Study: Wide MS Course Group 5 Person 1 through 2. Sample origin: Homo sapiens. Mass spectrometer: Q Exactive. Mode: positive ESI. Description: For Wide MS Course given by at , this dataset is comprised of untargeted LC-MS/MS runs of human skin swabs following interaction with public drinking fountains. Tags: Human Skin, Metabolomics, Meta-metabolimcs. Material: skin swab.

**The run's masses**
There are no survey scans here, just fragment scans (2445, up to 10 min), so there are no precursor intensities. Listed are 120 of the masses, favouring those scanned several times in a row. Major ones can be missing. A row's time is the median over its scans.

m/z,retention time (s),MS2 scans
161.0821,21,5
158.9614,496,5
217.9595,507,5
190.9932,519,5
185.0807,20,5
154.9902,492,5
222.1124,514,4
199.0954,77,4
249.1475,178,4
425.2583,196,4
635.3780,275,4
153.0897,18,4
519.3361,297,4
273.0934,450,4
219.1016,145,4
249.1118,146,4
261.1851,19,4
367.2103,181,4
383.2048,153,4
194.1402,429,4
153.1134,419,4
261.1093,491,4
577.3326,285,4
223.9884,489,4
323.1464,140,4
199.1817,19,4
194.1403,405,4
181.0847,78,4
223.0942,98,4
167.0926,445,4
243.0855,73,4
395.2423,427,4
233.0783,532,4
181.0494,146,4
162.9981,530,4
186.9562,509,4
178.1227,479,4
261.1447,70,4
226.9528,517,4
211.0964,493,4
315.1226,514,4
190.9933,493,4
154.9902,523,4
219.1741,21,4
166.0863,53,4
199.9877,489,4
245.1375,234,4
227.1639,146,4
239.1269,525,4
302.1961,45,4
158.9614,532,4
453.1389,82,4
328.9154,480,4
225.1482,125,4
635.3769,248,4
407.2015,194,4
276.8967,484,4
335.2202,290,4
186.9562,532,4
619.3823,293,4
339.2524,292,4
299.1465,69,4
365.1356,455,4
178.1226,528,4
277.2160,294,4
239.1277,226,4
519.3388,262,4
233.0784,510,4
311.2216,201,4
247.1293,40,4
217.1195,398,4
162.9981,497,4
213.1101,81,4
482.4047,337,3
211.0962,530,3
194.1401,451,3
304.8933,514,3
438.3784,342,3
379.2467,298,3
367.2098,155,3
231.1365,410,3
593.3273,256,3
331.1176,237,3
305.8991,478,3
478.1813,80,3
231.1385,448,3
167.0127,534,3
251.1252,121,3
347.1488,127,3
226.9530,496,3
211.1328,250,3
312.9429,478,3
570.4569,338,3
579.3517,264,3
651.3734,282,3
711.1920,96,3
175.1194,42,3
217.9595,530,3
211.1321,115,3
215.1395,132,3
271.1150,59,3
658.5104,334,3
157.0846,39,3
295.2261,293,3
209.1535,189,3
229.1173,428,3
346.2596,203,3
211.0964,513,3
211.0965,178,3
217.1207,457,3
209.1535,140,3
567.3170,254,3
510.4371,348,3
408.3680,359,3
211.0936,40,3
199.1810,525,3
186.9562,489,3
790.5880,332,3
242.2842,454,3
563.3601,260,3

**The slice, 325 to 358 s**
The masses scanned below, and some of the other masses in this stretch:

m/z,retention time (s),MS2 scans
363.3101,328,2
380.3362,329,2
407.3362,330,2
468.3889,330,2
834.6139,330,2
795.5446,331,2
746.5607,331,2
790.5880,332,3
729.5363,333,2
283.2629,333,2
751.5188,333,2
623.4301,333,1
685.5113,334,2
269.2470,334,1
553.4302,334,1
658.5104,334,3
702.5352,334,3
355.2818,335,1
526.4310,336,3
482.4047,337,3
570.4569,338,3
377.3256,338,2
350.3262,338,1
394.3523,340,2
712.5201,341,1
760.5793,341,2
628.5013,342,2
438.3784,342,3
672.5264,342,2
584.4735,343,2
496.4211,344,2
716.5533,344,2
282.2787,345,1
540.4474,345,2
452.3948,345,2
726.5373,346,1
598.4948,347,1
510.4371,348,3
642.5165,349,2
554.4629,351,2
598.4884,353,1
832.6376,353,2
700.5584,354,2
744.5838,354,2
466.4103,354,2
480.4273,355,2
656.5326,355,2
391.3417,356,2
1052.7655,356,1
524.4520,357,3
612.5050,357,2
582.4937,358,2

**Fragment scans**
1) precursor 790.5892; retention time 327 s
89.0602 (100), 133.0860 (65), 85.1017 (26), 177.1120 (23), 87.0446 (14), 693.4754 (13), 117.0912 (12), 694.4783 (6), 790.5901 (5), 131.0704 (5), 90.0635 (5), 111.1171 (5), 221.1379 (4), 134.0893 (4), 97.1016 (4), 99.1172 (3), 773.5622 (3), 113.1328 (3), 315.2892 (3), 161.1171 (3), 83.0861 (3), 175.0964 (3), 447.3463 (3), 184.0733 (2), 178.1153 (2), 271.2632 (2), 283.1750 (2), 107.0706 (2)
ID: Likely formula C39H80O14 ([M+NH4]+, ion C39H84NO14+). (p = 0.83).
Chance of each structure for C39H80O14 [M+NH4]+: CCCCCCCCCCCCCOCCOCCOCCOCCOCCOCCOCCOCCOCCOCCOCCOCCOCCO: 0.45; CC(C)CCCCCCCCCCOCCOCCOCCOCCOCCOCCOCCOCCOCCOCCOCCOCCOCCO: 0.05; something else: 0.50
Fragment ions: 85.1017 C6H13+; 87.0446 C4H7O2+; 89.0602 C4H9O2+; 111.1171 C8H15+; 117.0912 C6H13O2+; 131.0704 C6H11O3+; 133.0860 C6H13O3+; 177.1120 C8H17O4+; 221.1379 C10H21O5+; 790.5901 C39H84NO14+ precursor

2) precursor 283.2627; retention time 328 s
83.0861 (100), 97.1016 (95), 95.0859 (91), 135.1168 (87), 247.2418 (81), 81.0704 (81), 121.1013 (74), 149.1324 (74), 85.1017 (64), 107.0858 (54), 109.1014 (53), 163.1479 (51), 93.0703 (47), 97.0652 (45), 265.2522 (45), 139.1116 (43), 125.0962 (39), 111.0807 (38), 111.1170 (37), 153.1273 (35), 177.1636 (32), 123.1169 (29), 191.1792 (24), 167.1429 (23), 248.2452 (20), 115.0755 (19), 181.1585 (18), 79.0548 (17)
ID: The ion is C18H35O2+. (p = 1.00).
Fragment ions: 79.0548 C6H7+; 81.0704 C6H9+; 83.0861 C6H11+; 85.1017 C6H13+; 93.0703 C7H9+; 95.0859 C7H11+; 97.0652 C6H9O+; 97.1016 C7H13+; 107.0858 C8H11+; 109.1014 C8H13+; 111.0807 C7H11O+; 111.1170 C8H15+; 115.0755 C6H11O2+; 121.1013 C9H13+; 123.1169 C9H15+; 135.1168 C10H15+; 139.1116 C9H15O+; 149.1324 C11H17+; 153.1273 C10H17O+; 167.1429 C11H19O+; 181.1585 C12H21O+; 247.2418 C18H31+ (2 H2O lost); 265.2522 C18H33O+ (H2O lost)

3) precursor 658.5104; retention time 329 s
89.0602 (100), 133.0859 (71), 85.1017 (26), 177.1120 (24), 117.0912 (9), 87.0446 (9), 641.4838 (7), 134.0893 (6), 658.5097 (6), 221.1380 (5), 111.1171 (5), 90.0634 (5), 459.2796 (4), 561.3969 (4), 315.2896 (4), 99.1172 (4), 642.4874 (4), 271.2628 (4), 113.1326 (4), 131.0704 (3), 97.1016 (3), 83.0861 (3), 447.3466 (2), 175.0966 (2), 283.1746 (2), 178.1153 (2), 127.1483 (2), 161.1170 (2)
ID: Tentatively C13-Alcohol-10-ethoxylate, CCCCCCCCCCCCCOCCOCCOCCOCCOCCOCCOCCOCCOCCOCCO or a related isomer (C33H68O11, [M+NH4]+). (p = 0.52). Class: Organooxygen compounds.
Chance of each structure for C33H68O11 [M+NH4]+: C13-Alcohol-10-ethoxylate, CCCCCCCCCCCCCOCCOCCOCCOCCOCCOCCOCCOCCOCCOCCO: 0.41; CC(C)CCCCCCCCCCOCCOCCOCCOCCOCCOCCOCCOCCOCCOCCO: 0.05; something else: 0.54
Fragment ions: 85.1017 C6H13+; 87.0446 C4H7O2+; 89.0602 C4H9O2+; 111.1171 C8H15+; 117.0912 C6H13O2+; 133.0859 C6H13O3+; 177.1120 C8H17O4+; 221.1380 C10H21O5+; 459.2796 C20H43O11+; 641.4838 C33H69O11+ (NH3 lost); 658.5097 C33H72NO11+ precursor

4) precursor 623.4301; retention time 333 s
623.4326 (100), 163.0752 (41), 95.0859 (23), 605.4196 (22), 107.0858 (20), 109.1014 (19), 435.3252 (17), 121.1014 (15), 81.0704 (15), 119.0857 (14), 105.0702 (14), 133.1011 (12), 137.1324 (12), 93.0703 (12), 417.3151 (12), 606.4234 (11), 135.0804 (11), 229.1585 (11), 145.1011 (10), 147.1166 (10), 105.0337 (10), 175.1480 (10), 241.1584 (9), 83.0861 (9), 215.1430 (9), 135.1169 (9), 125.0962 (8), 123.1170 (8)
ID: The ion is C39H59O6+. (p = 0.96).
Fragment ions: 81.0704 C6H9+; 83.0861 C6H11+; 93.0703 C7H9+; 95.0859 C7H11+; 105.0337 C7H5O+; 105.0702 C8H9+; 107.0858 C8H11+; 109.1014 C8H13+; 119.0857 C9H11+; 121.1014 C9H13+; 123.1170 C9H15+; 133.1011 C10H13+; 135.0804 C9H11O+; 135.1169 C10H15+; 137.1324 C10H17+; 145.1011 C11H13+; 147.1166 C11H15+; 163.0752 C10H11O2+; 175.1480 C13H19+; 215.1430 C15H19O+; 229.1585 C16H21O+; 241.1584 C17H21O+; 417.3151 C30H41O+; 435.3252 C30H43O2+; 605.4196 C39H57O5+ (H2O lost); 623.4326 C39H59O6+ precursor

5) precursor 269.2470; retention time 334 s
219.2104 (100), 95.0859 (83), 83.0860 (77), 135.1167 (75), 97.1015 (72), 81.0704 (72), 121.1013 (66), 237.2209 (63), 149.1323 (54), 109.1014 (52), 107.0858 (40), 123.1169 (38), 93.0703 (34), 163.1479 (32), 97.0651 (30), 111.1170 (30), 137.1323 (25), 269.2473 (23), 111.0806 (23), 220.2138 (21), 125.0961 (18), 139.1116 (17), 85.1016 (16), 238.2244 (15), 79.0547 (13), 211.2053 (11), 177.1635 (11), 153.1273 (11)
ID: The ion is C17H33O2+. (p = 1.00). Class: Fatty Acyls.
Chance of each structure for C17H34O3 [M+H-H2O]+: methyl 7-hydroxyhexadecanoate, CCCCCCCCCC(O)CCCCCC(=O)OC: 0.07; methyl 10-hydroxyhexadecanoate, CCCCCCC(O)CCCCCCCCC(=O)OC: 0.07; methyl 8-hydroxyhexadecanoate, CCCCCCCCC(O)CCCCCCC(=O)OC: 0.06; methyl 6-hydroxyhexadecanoate, CCCCCCCCCCC(O)CCCCC(=O)OC: 0.05; methyl 9-hydroxyhexadecanoate, CCCCCCCC(O)CCCCCCCC(=O)OC: 0.03; something else: 0.72
Fragment ions: 79.0547 C6H7+; 81.0704 C6H9+; 83.0860 C6H11+; 85.1016 C6H13+; 93.0703 C7H9+; 95.0859 C7H11+; 97.0651 C6H9O+; 97.1015 C7H13+; 107.0858 C8H11+; 109.1014 C8H13+; 111.0806 C7H11O+; 111.1170 C8H15+; 121.1013 C9H13+; 123.1169 C9H15+; 135.1167 C10H15+; 137.1323 C10H17+; 139.1116 C9H15O+; 153.1273 C10H17O+; 211.2053 C14H27O+ (C3H6O lost); 219.2104 C16H27+; 237.2209 C16H29O+ (CH4O lost); 269.2473 C17H33O2+ precursor

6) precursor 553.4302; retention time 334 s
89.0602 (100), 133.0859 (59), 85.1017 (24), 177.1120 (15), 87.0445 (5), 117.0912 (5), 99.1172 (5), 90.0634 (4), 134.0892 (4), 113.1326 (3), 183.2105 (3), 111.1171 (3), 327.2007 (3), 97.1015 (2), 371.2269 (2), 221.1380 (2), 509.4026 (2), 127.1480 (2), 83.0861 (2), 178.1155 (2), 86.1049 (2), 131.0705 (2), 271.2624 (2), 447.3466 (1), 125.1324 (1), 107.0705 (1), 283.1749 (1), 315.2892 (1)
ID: The ion is C29H61O9+. (p = 0.98).
Fragment ions: 85.1017 C6H13+; 87.0445 C4H7O2+; 89.0602 C4H9O2+; 99.1172 C7H15+; 117.0912 C6H13O2+; 133.0859 C6H13O3+; 177.1120 C8H17O4+

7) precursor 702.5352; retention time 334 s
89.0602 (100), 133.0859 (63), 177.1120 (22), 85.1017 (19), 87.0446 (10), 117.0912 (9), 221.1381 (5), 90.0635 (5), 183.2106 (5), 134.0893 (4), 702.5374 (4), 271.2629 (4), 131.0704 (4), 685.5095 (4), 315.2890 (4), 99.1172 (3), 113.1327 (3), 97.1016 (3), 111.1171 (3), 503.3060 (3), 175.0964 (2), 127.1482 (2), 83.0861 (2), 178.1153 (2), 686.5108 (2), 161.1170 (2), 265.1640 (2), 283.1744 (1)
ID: Likely formula C35H72O12 ([M+NH4]+, ion C35H76NO12+). (p = 0.92). Class: Organooxygen compounds.
Fragment ions: 85.1017 C6H13+; 87.0446 C4H7O2+; 89.0602 C4H9O2+; 117.0912 C6H13O2+; 133.0859 C6H13O3+; 177.1120 C8H17O4+; 183.2106 C13H27+; 221.1381 C10H21O5+; 702.5374 C35H76NO12+ precursor

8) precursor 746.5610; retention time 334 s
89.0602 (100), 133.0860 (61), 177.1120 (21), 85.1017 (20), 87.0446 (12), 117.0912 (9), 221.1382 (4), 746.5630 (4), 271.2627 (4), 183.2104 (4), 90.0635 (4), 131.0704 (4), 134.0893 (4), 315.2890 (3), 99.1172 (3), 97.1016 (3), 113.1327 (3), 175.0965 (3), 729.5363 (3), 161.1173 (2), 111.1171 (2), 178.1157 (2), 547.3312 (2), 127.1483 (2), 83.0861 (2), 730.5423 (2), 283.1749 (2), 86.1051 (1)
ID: Tentatively CCCCCCCCCCCCCOCCOCCOCCOCCOCCOCCOCCOCCOCCOCCOCCOCCO or a related isomer (C37H76O13, [M+NH4]+). (p = 0.51).
Chance of each structure for C37H76O13 [M+NH4]+: CCCCCCCCCCCCCOCCOCCOCCOCCOCCOCCOCCOCCOCCOCCOCCOCCO: 0.37; CC(C)CCCCCCCCCCOCCOCCOCCOCCOCCOCCOCCOCCOCCOCCOCCOCCO: 0.04; something else: 0.59
Fragment ions: 85.1017 C6H13+; 87.0446 C4H7O2+; 89.0602 C4H9O2+; 117.0912 C6H13O2+; 133.0860 C6H13O3+; 177.1120 C8H17O4+; 221.1382 C10H21O5+; 271.2627 C17H35O2+; 746.5630 C37H80NO13+ precursor

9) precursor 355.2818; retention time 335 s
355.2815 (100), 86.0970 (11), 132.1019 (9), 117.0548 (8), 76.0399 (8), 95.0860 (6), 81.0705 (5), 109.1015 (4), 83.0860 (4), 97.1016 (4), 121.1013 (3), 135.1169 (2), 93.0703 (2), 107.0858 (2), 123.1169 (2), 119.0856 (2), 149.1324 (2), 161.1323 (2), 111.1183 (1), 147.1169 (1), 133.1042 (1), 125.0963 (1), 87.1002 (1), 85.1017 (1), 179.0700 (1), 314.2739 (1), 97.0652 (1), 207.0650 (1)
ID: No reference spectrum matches. Formula: undetermined. Low-mass fragments fit 149.1324 C11H17+, 147.1169 C11H15+, 135.1169 C10H15+, 132.1019 C6H14NO2+, 123.1169 C9H15+, 121.1013 C9H13+, 119.0856 C9H11+, 117.0548 C5H9O3+, 109.1015 C8H13+, 107.0858 C8H11+, 97.1016 C7H13+, 97.0652 C6H9O+, 95.0860 C7H11+, 93.0703 C7H9+, 86.0970 C5H12N+, 85.1017 C6H13+, 83.0860 C6H11+, 81.0705 C6H9+, 76.0399 C2H6NO2+. Commonly read as 86.0970 (leucine or isoleucine immonium), though other structures fit.

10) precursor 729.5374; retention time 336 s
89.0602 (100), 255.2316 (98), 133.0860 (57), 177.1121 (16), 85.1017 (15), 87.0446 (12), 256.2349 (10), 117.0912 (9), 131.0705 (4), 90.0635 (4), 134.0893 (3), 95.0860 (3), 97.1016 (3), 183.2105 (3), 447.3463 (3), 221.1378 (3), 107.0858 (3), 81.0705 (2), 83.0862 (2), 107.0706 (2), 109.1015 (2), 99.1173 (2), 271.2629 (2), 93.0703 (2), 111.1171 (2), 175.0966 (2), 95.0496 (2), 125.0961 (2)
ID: Comes out with scan 8, and together they fit one molecule, C37H76O13, as [M+NH4]+ there and [M+H]+ here. So this ion is probably C37H77O13+.
Fragment ions: 85.1017 C6H13+; 87.0446 C4H7O2+; 89.0602 C4H9O2+; 117.0912 C6H13O2+; 133.0860 C6H13O3+; 177.1121 C8H17O4+; 255.2316 C16H31O2+

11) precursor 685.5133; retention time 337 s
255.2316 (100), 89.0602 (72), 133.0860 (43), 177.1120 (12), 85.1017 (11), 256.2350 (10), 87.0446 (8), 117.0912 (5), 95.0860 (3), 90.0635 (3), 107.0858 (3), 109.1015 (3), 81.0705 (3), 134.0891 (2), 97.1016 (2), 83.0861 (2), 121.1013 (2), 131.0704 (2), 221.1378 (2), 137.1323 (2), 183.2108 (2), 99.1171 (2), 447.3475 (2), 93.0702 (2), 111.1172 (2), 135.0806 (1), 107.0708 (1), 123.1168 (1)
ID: Comes out with scan 7, and the two masses fit one molecule, C35H72O12, as [M+NH4]+ there and [M+H]+ here. Going by this scan only: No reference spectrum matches. Formula: undetermined. Low-mass fragments fit 133.0860 C6H13O3+, 89.0602 C4H9O2+, 87.0446 C4H7O2+, 85.1017 C6H13+. Commonly read as 133.0860 (polyethylene glycol unit), 89.0602 (polyethylene glycol unit), though other structures fit.

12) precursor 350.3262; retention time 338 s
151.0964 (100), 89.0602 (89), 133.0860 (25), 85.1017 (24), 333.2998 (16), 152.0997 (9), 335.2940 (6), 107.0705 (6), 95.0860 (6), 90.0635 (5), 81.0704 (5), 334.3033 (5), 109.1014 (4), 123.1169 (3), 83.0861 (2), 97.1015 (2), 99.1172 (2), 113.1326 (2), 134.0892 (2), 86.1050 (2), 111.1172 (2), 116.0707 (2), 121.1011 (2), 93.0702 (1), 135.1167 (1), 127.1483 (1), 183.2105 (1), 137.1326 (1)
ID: Tentatively 2-[2-(2-tridecoxyethoxy)ethoxy]ethanol, CCCCCCCCCCCCCOCCOCCOCCO or a related isomer (C19H40O4, [M+NH4]+). (p = 0.55). Class: Organooxygen compounds.
Fragment ions: 81.0704 C6H9+; 85.1017 C6H13+; 95.0860 C7H11+; 107.0705 C4H11O3+; 109.1014 C8H13+; 151.0964 C6H15O4+; 333.2998 C19H41O4+ (NH3 lost)

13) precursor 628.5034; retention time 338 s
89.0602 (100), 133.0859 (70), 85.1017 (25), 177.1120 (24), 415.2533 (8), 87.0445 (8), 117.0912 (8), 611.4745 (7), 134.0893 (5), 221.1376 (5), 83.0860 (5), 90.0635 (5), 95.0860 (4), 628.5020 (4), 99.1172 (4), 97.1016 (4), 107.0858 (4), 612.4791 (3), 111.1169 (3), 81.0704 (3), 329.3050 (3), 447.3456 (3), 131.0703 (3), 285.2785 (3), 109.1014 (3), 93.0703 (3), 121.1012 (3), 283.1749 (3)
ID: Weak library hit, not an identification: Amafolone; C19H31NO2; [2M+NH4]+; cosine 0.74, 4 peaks. Formula: undetermined. Low-mass fragments fit 133.0859 C6H13O3+, 117.0912 C6H13O2+, 89.0602 C4H9O2+, 87.0445 C4H7O2+, 85.1017 C6H13+. Commonly read as 133.0859 (polyethylene glycol unit), 89.0602 (polyethylene glycol unit), though other structures fit.

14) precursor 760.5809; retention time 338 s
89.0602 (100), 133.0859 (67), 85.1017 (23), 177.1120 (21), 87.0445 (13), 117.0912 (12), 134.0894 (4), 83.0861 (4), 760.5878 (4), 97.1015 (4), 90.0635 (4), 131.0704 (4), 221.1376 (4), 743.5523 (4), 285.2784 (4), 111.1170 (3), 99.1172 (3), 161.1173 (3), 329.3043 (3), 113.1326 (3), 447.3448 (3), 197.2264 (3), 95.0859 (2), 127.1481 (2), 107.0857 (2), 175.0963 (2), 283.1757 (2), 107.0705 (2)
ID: Likely formula C38H78O13 ([M+NH4]+, ion C38H82NO13+). A better scan would help confirm this. (p = 0.77).
Chance of each structure for C38H78O13 [M+NH4]+: CCCCCCCCCCCCCCOCCOCCOCCOCCOCCOCCOCCOCCOCCOCCOCCOCCO: 0.28; something else: 0.72
Fragment ions: 83.0861 C6H11+; 85.1017 C6H13+; 87.0445 C4H7O2+; 89.0602 C4H9O2+; 97.1015 C7H13+; 117.0912 C6H13O2+; 131.0704 C6H11O3+; 133.0859 C6H13O3+; 177.1120 C8H17O4+

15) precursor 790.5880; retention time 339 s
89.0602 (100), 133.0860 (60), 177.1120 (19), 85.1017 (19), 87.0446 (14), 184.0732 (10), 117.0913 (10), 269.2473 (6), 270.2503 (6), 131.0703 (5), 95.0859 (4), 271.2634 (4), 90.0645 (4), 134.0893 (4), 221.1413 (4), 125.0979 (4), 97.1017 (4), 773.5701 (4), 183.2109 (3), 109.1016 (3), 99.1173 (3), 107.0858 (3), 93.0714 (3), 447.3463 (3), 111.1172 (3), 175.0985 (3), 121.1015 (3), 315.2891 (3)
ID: Likely formula C39H80O14 ([M+NH4]+, ion C39H84NO14+). (p = 0.82).
Chance of each structure for C39H80O14 [M+NH4]+: CCCCCCCCCCCCCOCCOCCOCCOCCOCCOCCOCCOCCOCCOCCOCCOCCOCCO: 0.45; CC(C)CCCCCCCCCCOCCOCCOCCOCCOCCOCCOCCOCCOCCOCCOCCOCCOCCO: 0.05; something else: 0.50
Fragment ions: 85.1017 C6H13+; 87.0446 C4H7O2+; 89.0602 C4H9O2+; 95.0859 C7H11+; 117.0913 C6H13O2+; 131.0703 C6H11O3+; 133.0860 C6H13O3+; 177.1120 C8H17O4+; 269.2473 C17H33O2+; 271.2634 C17H35O2+

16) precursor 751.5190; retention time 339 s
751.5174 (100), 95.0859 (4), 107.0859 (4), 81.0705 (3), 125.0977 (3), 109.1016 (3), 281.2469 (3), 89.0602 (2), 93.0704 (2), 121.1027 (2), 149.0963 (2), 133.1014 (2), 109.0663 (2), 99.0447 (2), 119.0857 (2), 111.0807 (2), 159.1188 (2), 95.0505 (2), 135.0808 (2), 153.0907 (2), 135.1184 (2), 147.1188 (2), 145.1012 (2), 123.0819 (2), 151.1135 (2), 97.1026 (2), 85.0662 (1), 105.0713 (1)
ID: Appears at about the same time as scan 8, and the two masses fit one molecule, C37H76O13, as [M+NH4]+ there and [M+Na]+ here. That would make the ion C37H76NaO13+.

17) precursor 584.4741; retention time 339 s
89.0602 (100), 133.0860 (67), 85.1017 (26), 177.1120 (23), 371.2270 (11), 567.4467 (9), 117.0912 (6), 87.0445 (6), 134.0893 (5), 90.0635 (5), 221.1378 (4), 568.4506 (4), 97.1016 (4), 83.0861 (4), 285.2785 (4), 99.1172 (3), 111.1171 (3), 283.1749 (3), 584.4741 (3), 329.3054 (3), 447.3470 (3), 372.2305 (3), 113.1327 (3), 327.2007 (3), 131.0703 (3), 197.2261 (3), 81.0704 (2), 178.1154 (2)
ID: Tentatively CCCCCCCCCCCCCCOCCOCCOCCOCCOCCOCCOCCOCCO or a related isomer (C30H62O9, [M+NH4]+). (p = 0.64).
Fragment ions: 85.1017 C6H13+; 87.0445 C4H7O2+; 89.0602 C4H9O2+; 97.1016 C7H13+; 117.0912 C6H13O2+; 133.0860 C6H13O3+; 177.1120 C8H17O4+; 221.1378 C10H21O5+; 371.2270 C16H35O9+; 567.4467 C30H63O9+ (NH3 lost); 584.4741 C30H66NO9+ precursor

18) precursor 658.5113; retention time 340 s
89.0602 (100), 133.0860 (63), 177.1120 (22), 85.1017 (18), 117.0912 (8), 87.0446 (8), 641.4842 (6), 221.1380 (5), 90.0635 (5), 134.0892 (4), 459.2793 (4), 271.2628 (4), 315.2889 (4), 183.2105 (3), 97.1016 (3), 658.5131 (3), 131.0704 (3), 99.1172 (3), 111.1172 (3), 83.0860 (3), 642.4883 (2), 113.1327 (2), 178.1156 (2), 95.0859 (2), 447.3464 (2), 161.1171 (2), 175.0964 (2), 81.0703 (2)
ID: Tentatively C13-Alcohol-10-ethoxylate, CCCCCCCCCCCCCOCCOCCOCCOCCOCCOCCOCCOCCOCCOCCO or a related isomer (C33H68O11, [M+NH4]+). (p = 0.52).
Chance of each structure for C33H68O11 [M+NH4]+: C13-Alcohol-10-ethoxylate, CCCCCCCCCCCCCOCCOCCOCCOCCOCCOCCOCCOCCOCCOCCO: 0.41; CC(C)CCCCCCCCCCOCCOCCOCCOCCOCCOCCOCCOCCOCCOCCO: 0.05; something else: 0.54
Fragment ions: 85.1017 C6H13+; 87.0446 C4H7O2+; 89.0602 C4H9O2+; 117.0912 C6H13O2+; 133.0860 C6H13O3+; 177.1120 C8H17O4+; 221.1380 C10H21O5+; 271.2628 C17H35O2+; 459.2793 C20H43O11+; 641.4842 C33H69O11+ (NH3 lost); 658.5131 C33H72NO11+ precursor

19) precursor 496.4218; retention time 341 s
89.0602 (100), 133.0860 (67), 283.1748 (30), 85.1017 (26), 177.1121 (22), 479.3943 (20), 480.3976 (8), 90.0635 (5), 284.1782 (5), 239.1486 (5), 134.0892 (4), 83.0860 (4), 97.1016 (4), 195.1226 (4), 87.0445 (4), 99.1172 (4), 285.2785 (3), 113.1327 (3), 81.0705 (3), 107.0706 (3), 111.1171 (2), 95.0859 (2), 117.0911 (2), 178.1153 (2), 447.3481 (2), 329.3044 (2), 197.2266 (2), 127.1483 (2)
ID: Likely formula C26H54O7 ([M+NH4]+, ion C26H58NO7+). A better scan would help confirm this. (p = 0.78).
Chance of each structure for C26H54O7 [M+NH4]+: 3,6,9,12,15,18-Hexaoxadotriacontan-1-ol, CCCCCCCCCCCCCCOCCOCCOCCOCCOCCOCCO: 0.25; CCCCCCCCCCCCC(C)OCCOCCOCCOCCOCCOCCO (in silico): 0.05; something else: 0.70
Fragment ions: 83.0860 C6H11+; 85.1017 C6H13+; 239.1486 C10H23O6+; 283.1748 C12H27O7+; 479.3943 C26H55O7+ (NH3 lost)

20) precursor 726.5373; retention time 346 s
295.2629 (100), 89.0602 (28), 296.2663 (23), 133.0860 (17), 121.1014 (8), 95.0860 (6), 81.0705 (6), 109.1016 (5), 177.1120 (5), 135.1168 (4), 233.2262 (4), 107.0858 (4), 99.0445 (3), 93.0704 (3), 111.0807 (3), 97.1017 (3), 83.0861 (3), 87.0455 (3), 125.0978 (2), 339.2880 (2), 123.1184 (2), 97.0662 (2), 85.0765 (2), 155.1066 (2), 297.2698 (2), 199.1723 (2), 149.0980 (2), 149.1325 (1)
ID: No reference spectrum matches. Formula: undetermined. Low-mass fragments fit 133.0860 C6H13O3+, 121.1014 C9H13+, 95.0860 C7H11+, 89.0602 C4H9O2+, 81.0705 C6H9+. Commonly read as 133.0860 (polyethylene glycol unit), 89.0602 (polyethylene glycol unit), though other structures fit.

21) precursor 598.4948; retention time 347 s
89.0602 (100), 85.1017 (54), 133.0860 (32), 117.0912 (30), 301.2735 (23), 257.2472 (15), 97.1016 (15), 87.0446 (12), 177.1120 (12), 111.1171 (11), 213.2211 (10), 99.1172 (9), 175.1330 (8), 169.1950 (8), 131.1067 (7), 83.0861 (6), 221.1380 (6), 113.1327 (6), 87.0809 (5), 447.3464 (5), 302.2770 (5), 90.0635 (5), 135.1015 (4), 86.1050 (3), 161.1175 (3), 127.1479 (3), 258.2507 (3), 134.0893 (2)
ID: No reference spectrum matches. Formula: undetermined. Low-mass fragments fit 169.1950 C12H25+, 133.0860 C6H13O3+, 131.1067 C7H15O2+, 117.0912 C6H13O2+, 113.1327 C8H17+, 111.1171 C8H15+, 99.1172 C7H15+, 97.1016 C7H13+, 89.0602 C4H9O2+, 87.0809 C5H11O+, 87.0446 C4H7O2+, 85.1017 C6H13+, 83.0861 C6H11+. Commonly read as 133.0860 (polyethylene glycol unit), 89.0602 (polyethylene glycol unit), though other structures fit.

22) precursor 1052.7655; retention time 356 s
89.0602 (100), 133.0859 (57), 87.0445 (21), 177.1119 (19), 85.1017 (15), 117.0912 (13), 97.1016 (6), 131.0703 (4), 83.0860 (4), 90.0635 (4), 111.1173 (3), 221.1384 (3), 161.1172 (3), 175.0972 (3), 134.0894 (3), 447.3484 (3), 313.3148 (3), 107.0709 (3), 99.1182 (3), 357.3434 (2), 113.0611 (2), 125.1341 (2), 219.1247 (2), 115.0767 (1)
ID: Tentatively CCCCCCCCCCCCCCCCOCCOCCOCCOCCOCCOCCOCCOCCOCCOCCOCCOCCOCCOCCOCCOCCOCCOCCO or a related isomer (C52H106O19, [M+NH4]+). (p = 0.68). Class: Organooxygen compounds.
Fragment ions: 83.0860 C6H11+; 85.1017 C6H13+; 87.0445 C4H7O2+; 89.0602 C4H9O2+; 97.1016 C7H13+; 117.0912 C6H13O2+; 131.0703 C6H11O3+; 133.0859 C6H13O3+; 177.1119 C8H17O4+

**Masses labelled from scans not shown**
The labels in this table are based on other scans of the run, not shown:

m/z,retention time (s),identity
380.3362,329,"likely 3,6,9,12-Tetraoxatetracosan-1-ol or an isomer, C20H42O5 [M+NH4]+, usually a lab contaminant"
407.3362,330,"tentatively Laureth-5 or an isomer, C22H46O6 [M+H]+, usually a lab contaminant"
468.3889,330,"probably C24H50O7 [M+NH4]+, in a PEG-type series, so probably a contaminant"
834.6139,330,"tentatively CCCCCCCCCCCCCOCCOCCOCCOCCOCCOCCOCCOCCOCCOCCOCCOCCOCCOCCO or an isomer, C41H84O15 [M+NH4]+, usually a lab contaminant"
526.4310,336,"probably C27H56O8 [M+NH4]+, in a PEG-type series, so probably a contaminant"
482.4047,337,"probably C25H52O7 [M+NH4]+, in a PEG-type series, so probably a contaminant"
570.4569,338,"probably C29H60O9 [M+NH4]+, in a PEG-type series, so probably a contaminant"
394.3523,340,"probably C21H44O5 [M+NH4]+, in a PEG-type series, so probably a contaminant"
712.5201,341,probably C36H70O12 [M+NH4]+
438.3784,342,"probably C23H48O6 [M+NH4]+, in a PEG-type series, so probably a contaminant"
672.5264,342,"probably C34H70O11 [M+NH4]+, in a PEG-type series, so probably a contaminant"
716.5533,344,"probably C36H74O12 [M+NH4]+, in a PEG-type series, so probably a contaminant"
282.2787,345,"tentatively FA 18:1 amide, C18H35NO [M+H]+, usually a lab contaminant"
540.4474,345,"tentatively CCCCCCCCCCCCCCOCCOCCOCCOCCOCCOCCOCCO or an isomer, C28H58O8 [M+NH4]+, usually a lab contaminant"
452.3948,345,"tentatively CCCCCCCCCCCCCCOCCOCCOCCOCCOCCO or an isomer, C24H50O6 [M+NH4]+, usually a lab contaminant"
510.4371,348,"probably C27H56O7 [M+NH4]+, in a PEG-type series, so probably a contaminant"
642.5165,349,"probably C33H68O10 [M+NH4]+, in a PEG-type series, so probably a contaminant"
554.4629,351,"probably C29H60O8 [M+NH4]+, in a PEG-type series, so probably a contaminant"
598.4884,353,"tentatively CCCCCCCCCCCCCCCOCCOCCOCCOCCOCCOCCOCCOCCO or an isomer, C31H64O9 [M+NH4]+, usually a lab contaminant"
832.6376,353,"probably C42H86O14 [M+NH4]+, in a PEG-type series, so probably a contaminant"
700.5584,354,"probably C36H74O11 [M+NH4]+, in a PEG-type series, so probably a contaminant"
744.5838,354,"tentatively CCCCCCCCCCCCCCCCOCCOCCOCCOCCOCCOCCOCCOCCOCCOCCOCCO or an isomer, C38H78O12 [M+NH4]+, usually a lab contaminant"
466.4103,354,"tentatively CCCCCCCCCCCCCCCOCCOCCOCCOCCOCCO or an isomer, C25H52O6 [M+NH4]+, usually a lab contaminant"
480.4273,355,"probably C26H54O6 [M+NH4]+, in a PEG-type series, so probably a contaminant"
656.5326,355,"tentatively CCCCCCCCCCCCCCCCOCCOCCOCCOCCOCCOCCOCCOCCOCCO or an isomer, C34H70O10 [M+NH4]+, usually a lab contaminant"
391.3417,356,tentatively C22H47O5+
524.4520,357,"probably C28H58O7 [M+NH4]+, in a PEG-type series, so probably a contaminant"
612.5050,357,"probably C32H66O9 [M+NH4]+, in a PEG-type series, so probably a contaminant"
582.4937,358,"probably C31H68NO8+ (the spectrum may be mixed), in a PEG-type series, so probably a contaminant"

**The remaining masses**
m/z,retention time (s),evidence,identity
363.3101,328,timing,"probably [M+H]+ of the molecule that gives 380.3362 (likely 3,6,9,12-Tetraoxatetracosan-1-ol or an isomer), usually a lab contaminant"
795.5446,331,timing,probably [M+Na]+ of the molecule that gives 790.5880 (C39H80O14)
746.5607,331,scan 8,"tentatively CCCCCCCCCCCCCOCCOCCOCCOCCOCCOCCOCCOCCOCCOCCOCCOCCO or an isomer, C37H76O13 [M+NH4]+, usually a lab contaminant"
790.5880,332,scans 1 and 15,probably C39H80O14 [M+NH4]+
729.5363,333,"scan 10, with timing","probably [M+H]+ of the molecule that gives 746.5607 (C37H76O13), usually a lab contaminant"
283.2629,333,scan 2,C18H35O2+
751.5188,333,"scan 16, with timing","probably [M+Na]+ of the molecule that gives 746.5607 (C37H76O13), usually a lab contaminant"
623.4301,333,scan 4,C39H59O6+
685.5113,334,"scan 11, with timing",probably [M+H]+ of the molecule that gives 702.5352 (C35H72O12)
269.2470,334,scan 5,C17H33O2+
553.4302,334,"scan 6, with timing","probably [M+H]+ of the molecule that gives 570.4569 (C29H60O9), in a PEG-type series, so probably a contaminant"
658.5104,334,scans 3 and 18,"tentatively C13-Alcohol-10-ethoxylate or an isomer, C33H68O11 [M+NH4]+, usually a lab contaminant"
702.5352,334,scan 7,probably C35H72O12 [M+NH4]+
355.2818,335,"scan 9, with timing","probably [M+Na]+ of the molecule that gives 350.3262 (tentatively 2-[2-(2-tridecoxyethoxy)ethoxy]ethanol or an isomer), usually a lab contaminant"
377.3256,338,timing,"probably [M+H]+ of the molecule that gives 394.3523 (C21H44O5), in a PEG-type series, so probably a contaminant"
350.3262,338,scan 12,"tentatively 2-[2-(2-tridecoxyethoxy)ethoxy]ethanol or an isomer, C19H40O4 [M+NH4]+, usually a lab contaminant"
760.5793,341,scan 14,"probably C38H78O13 [M+NH4]+, in a PEG-type series, so probably a contaminant"
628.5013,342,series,"likely an ethoxylated polymer, one of a series with steps of C2H4O"
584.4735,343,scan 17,"tentatively CCCCCCCCCCCCCCOCCOCCOCCOCCOCCOCCOCCOCCO or an isomer, C30H62O9 [M+NH4]+, usually a lab contaminant"
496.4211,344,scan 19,"probably C26H54O7 [M+NH4]+, in a PEG-type series, so probably a contaminant"
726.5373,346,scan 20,unlabelled
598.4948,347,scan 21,unlabelled
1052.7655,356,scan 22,"tentatively CCCCCCCCCCCCCCCCOCCOCCOCCOCCOCCOCCOCCOCCOCCOCCOCCOCCOCCOCCOCCOCCOCCOCCO or an isomer, C52H106O19 [M+NH4]+, usually a lab contaminant"

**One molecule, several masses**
- At 329 s, 2 masses probably come from one molecule, likely 3,6,9,12-Tetraoxatetracosan-1-ol or an isomer (C20H42O5), usually a lab contaminant: 380.3362 [M+NH4]+ and 363.3101 [M+H]+.
- At 331 s, 3 masses probably come from one molecule, tentatively CCCCCCCCCCCCCOCCOCCOCCOCCOCCOCCOCCOCCOCCOCCOCCOCCO or an isomer (C37H76O13), usually a lab contaminant: 746.5607 [M+NH4]+, 729.5363 [M+H]+ and 751.5188 [M+Na]+.
- At 332 s, 2 masses probably come from one molecule, C39H80O14: 790.5880 [M+NH4]+ and 795.5446 [M+Na]+.
- At 334 s, 2 masses probably come from one molecule, C35H72O12: 702.5352 [M+NH4]+ and 685.5113 [M+H]+.
- At 338 s, 2 masses probably come from one molecule, C29H60O9, in a PEG-type series, so probably a contaminant: 570.4569 [M+NH4]+ and 553.4302 [M+H]+.
- At 338 s, 2 masses probably come from one molecule, tentatively 2-[2-(2-tridecoxyethoxy)ethoxy]ethanol or an isomer (C19H40O4), usually a lab contaminant: 350.3262 [M+NH4]+ and 355.2818 [M+Na]+.
- At 340 s, 2 masses probably come from one molecule, C21H44O5, in a PEG-type series, so probably a contaminant: 394.3523 [M+NH4]+ and 377.3256 [M+H]+.